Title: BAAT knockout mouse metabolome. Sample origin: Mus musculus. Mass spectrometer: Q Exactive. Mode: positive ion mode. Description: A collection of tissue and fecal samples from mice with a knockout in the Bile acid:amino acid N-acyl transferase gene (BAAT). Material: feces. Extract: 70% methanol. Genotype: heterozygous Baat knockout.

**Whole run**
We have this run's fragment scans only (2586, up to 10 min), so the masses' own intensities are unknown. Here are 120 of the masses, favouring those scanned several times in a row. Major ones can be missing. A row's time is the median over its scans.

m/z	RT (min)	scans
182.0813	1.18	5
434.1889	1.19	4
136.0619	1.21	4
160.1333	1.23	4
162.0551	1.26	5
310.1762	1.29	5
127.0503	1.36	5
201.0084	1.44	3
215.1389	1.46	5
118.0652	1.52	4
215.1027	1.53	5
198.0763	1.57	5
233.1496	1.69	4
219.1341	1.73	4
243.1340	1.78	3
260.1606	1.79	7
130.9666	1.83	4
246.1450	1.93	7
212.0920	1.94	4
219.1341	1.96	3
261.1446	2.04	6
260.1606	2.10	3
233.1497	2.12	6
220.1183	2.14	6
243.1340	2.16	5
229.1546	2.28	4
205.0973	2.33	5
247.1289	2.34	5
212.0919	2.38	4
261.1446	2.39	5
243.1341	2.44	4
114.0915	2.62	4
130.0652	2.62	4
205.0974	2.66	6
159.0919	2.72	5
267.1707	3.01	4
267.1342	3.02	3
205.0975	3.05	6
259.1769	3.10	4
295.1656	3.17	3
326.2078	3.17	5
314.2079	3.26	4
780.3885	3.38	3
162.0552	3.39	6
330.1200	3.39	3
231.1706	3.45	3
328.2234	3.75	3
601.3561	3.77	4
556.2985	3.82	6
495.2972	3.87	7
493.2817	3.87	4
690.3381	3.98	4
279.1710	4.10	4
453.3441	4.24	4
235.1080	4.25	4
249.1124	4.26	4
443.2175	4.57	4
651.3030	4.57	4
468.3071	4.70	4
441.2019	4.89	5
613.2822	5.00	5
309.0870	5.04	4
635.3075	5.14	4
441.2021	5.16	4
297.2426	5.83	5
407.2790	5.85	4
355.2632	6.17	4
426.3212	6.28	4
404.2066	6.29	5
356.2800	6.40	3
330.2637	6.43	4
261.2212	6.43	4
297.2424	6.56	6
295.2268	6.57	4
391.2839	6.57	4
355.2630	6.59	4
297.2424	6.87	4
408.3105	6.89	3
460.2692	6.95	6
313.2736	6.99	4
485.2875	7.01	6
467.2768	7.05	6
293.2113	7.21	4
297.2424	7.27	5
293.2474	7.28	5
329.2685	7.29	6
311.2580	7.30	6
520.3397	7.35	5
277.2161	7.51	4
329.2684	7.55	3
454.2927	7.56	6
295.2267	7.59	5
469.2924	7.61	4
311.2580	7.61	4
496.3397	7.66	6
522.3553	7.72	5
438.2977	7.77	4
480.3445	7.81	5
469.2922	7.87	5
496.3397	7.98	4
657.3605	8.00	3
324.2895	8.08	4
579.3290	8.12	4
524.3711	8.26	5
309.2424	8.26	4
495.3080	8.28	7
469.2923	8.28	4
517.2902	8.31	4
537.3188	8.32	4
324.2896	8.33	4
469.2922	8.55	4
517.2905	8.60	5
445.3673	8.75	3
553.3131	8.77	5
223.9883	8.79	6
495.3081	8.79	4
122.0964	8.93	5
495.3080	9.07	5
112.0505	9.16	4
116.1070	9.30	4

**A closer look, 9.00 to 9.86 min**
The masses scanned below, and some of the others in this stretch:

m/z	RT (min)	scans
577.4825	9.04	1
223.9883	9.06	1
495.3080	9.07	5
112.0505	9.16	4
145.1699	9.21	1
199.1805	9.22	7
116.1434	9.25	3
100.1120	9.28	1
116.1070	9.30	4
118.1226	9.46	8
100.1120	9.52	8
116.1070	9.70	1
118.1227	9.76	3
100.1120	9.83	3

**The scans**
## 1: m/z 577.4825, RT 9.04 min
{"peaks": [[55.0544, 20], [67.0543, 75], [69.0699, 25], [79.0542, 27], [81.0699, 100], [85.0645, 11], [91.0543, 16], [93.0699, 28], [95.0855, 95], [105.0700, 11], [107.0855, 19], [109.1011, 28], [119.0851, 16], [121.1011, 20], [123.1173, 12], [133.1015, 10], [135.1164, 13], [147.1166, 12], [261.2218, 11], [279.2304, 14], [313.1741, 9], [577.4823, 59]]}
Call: The ion is C36H65O5+.
Annotated peaks:
- 55.0544 = C4H7+
- 67.0543 = C5H7+
- 69.0699 = C5H9+
- 79.0542 = C6H7+
- 81.0699 = C6H9+
- 85.0645 = C5H9O+
- 91.0543 = C7H7+
- 93.0699 = C7H9+
- 95.0855 = C7H11+
- 105.0700 = C8H9+
- 107.0855 = C8H11+
- 109.1011 = C8H13+
- 119.0851 = C9H11+
- 121.1011 = C9H13+
- 123.1173 = C9H15+
- 133.1015 = C10H13+
- 135.1164 = C10H15+
- 147.1166 = C11H15+
- 261.2218 = C18H29O+
- 577.4823 = precursor

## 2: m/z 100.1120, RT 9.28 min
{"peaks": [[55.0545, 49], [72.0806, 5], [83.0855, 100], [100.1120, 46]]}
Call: The ion is C6H14N+. Class: Organonitrogen compounds.
Annotated peaks:
- 55.0545 = C4H7+ loss of C2H7N
- 72.0806 = C4H10N+ loss of C2H4
- 83.0855 = C6H11+ loss of NH3
- 100.1120 = precursor

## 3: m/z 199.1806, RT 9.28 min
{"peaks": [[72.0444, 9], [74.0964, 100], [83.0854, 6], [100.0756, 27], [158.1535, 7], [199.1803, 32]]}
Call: Likely formula C11H22N2O ([M+H]+, ion C11H23N2O+).
Annotated peaks:
- 72.0444 = C3H6NO+ loss of C8H17N
- 74.0964 = C4H12N+ loss of C7H11NO
- 83.0854 = C6H11+ loss of C5H12N2O
- 100.0756 = C5H10NO+ loss of C6H13N
- 158.1535 = C9H20NO+ loss of C2H3N
- 199.1803 = precursor
Possible structures for C11H22N2O [M+H]+ (probability):
- 3-cyclohexyl-1,1-diethylurea, CCN(CC)C(=O)NC1CCCCC1: 0.20
- something else: 0.80

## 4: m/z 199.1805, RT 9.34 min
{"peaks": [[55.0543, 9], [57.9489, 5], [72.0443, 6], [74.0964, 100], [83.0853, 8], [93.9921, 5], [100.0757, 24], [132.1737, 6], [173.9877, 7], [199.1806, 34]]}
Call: Likely formula C11H22N2O ([M+H]+, ion C11H23N2O+).
Annotated peaks:
- 55.0543 = C4H7+ loss of C7H16N2O
- 72.0443 = C3H6NO+ loss of C8H17N
- 74.0964 = C4H12N+ loss of C7H11NO
- 83.0853 = C6H11+ loss of C5H12N2O
- 100.0757 = C5H10NO+ loss of C6H13N
- 199.1806 = precursor
Possible structures for C11H22N2O [M+H]+ (probability):
- 3-cyclohexyl-1,1-diethylurea, CCN(CC)C(=O)NC1CCCCC1: 0.20
- something else: 0.80

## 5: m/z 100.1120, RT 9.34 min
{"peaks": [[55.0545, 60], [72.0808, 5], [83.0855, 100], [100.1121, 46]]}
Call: The ion is C6H14N+.
Annotated peaks:
- 55.0545 = C4H7+ loss of C2H7N
- 72.0808 = C4H10N+ loss of C2H4
- 83.0855 = C6H11+ loss of NH3
- 100.1121 = precursor

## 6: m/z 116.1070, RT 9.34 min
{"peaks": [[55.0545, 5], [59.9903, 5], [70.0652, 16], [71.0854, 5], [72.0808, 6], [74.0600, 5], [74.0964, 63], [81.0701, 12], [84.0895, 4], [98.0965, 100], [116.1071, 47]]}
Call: The ion is C6H14NO+.
Annotated peaks:
- 55.0545 = C4H7+ loss of C2H7NO
- 70.0652 = C4H8N+ loss of C2H6O
- 71.0854 = C5H11+ loss of CH3NO
- 72.0808 = C4H10N+ loss of C2H4O
- 74.0600 = C3H8NO+ loss of C3H6
- 74.0964 = C4H12N+ loss of C2H2O
- 81.0701 = C6H9+ loss of H2O + NH3
- 98.0965 = C6H12N+ loss of H2O
- 116.1071 = precursor

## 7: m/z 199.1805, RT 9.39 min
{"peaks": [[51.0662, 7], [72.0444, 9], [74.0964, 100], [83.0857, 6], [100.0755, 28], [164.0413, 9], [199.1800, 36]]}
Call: Likely formula C11H22N2O ([M+H]+, ion C11H23N2O+).
Annotated peaks:
- 72.0444 = C3H6NO+ loss of C8H17N
- 74.0964 = C4H12N+ loss of C7H11NO
- 83.0857 = C6H11+ loss of C5H12N2O
- 100.0755 = C5H10NO+ loss of C6H13N
- 199.1800 = precursor
Possible structures for C11H22N2O [M+H]+ (probability):
- 3-cyclohexyl-1,1-diethylurea, CCN(CC)C(=O)NC1CCCCC1: 0.20
- something else: 0.80

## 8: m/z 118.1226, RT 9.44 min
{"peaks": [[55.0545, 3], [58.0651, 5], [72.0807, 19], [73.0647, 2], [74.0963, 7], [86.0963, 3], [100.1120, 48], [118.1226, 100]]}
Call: [M+H]+ of C6H15NO: N,N-Diethylethanolamine, CCN(CC)CCO. Class: Organonitrogen compounds.
Annotated peaks:
- 55.0545 = C4H7+
- 58.0651 = C3H8N+ loss of C3H8O
- 72.0807 = C4H10N+ loss of C2H6O
- 73.0647 = C4H9O+ loss of C2H7N
- 74.0963 = C4H12N+ loss of C2H4O
- 86.0963 = C5H12N+ loss of CH4O
- 100.1120 = C6H14N+ loss of H2O
- 118.1226 = precursor
Possible structures for C6H15NO [M+H]+ (probability):
- N,N-Diethylethanolamine, CCN(CC)CCO: 0.96
- something else: 0.04

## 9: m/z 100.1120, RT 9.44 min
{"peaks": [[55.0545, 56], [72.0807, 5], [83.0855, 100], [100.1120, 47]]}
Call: The ion is C6H14N+.
Annotated peaks:
- 55.0545 = C4H7+ loss of C2H7N
- 72.0807 = C4H10N+ loss of C2H4
- 83.0855 = C6H11+ loss of NH3
- 100.1120 = precursor

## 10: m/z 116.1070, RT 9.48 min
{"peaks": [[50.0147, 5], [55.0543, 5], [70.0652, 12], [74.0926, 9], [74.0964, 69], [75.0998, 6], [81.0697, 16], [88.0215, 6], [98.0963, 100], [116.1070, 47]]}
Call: The ion is C6H14NO+.
Annotated peaks:
- 55.0543 = C4H7+ loss of C2H7NO
- 70.0652 = C4H8N+ loss of C2H6O
- 74.0964 = C4H12N+ loss of C2H2O
- 81.0697 = C6H9+ loss of H2O + NH3
- 98.0963 = C6H12N+ loss of H2O
- 116.1070 = precursor

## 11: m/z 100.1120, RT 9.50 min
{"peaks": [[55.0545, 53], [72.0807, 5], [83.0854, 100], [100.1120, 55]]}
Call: The ion is C6H14N+.
Annotated peaks:
- 55.0545 = C4H7+ loss of C2H7N
- 72.0807 = C4H10N+ loss of C2H4
- 83.0854 = C6H11+ loss of NH3
- 100.1120 = precursor

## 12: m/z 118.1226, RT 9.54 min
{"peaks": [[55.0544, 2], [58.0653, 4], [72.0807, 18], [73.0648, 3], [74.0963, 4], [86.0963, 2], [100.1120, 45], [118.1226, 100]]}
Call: [M+H]+ of C6H15NO: N,N-Diethylethanolamine, CCN(CC)CCO.
Annotated peaks:
- 55.0544 = C4H7+
- 58.0653 = C3H8N+ loss of C3H8O
- 72.0807 = C4H10N+ loss of C2H6O
- 73.0648 = C4H9O+ loss of C2H7N
- 74.0963 = C4H12N+ loss of C2H4O
- 86.0963 = C5H12N+ loss of CH4O
- 100.1120 = C6H14N+ loss of H2O
- 118.1226 = precursor
Possible structures for C6H15NO [M+H]+ (probability):
- N,N-Diethylethanolamine, CCN(CC)CCO: 0.96
- something else: 0.04

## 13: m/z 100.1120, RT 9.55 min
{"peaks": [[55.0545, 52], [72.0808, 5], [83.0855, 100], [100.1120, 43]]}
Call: The ion is C6H14N+.
Annotated peaks:
- 55.0545 = C4H7+ loss of C2H7N
- 72.0808 = C4H10N+ loss of C2H4
- 83.0855 = C6H11+ loss of NH3
- 100.1120 = precursor

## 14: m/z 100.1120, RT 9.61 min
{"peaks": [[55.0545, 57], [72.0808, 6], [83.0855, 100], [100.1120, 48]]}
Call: The ion is C6H14N+. Class: Organonitrogen compounds.
Annotated peaks:
- 55.0545 = C4H7+ loss of C2H7N
- 72.0808 = C4H10N+ loss of C2H4
- 83.0855 = C6H11+ loss of NH3
- 100.1120 = precursor

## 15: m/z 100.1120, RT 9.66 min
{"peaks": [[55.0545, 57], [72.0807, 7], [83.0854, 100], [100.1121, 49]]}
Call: The ion is C6H14N+.
Annotated peaks:
- 55.0545 = C4H7+ loss of C2H7N
- 72.0807 = C4H10N+ loss of C2H4
- 83.0854 = C6H11+ loss of NH3
- 100.1121 = precursor

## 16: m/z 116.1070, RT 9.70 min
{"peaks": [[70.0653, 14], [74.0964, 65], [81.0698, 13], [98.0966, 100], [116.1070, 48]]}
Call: The ion is C6H14NO+.
Annotated peaks:
- 70.0653 = C4H8N+ loss of C2H6O
- 74.0964 = C4H12N+ loss of C2H2O
- 81.0698 = C6H9+ loss of H2O + NH3
- 98.0966 = C6H12N+ loss of H2O
- 116.1070 = precursor

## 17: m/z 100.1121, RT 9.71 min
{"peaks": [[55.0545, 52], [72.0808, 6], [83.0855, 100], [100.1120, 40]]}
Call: The ion is C6H14N+.
Annotated peaks:
- 55.0545 = C4H7+ loss of C2H7N
- 72.0808 = C4H10N+ loss of C2H4
- 83.0855 = C6H11+ loss of NH3
- 100.1120 = precursor

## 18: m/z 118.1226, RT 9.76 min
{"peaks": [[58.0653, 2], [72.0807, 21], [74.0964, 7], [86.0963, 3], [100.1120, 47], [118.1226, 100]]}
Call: [M+H]+ of C6H15NO: N,N-Diethylethanolamine, CCN(CC)CCO.
Annotated peaks:
- 58.0653 = C3H8N+ loss of C3H8O
- 72.0807 = C4H10N+ loss of C2H6O
- 74.0964 = C4H12N+ loss of C2H4O
- 86.0963 = C5H12N+ loss of CH4O
- 100.1120 = C6H14N+ loss of H2O
- 118.1226 = precursor
Possible structures for C6H15NO [M+H]+ (probability):
- N,N-Diethylethanolamine, CCN(CC)CCO: 0.97
- something else: 0.03

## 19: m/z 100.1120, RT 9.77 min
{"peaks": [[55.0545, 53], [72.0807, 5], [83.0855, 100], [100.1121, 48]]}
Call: The ion is C6H14N+.
Annotated peaks:
- 55.0545 = C4H7+ loss of C2H7N
- 72.0807 = C4H10N+ loss of C2H4
- 83.0855 = C6H11+ loss of NH3
- 100.1121 = precursor

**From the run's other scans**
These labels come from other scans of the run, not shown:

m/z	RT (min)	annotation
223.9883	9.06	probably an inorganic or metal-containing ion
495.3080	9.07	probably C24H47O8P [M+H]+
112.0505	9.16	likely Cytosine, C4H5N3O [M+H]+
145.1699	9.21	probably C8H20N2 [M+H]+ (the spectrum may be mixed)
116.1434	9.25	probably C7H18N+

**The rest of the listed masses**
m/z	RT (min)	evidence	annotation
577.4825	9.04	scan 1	C36H65O5+
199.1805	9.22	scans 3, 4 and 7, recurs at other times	probably C11H22N2O [M+H]+ (perhaps background, or a peak's tail)
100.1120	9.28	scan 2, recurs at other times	C6H14N+ (perhaps background, or a peak's tail)
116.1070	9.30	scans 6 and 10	C6H14NO+
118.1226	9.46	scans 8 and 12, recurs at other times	N,N-Diethylethanolamine, C6H15NO [M+H]+, usually a lab contaminant (perhaps background, or a peak's tail)
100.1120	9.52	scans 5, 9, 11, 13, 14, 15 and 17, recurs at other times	C6H14N+ (perhaps background, or a peak's tail)
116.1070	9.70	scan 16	C6H14NO+
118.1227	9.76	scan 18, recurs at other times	N,N-Diethylethanolamine, C6H15NO [M+H]+, usually a lab contaminant (perhaps background, or a peak's tail)
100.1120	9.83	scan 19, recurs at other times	C6H14N+ (perhaps background, or a peak's tail)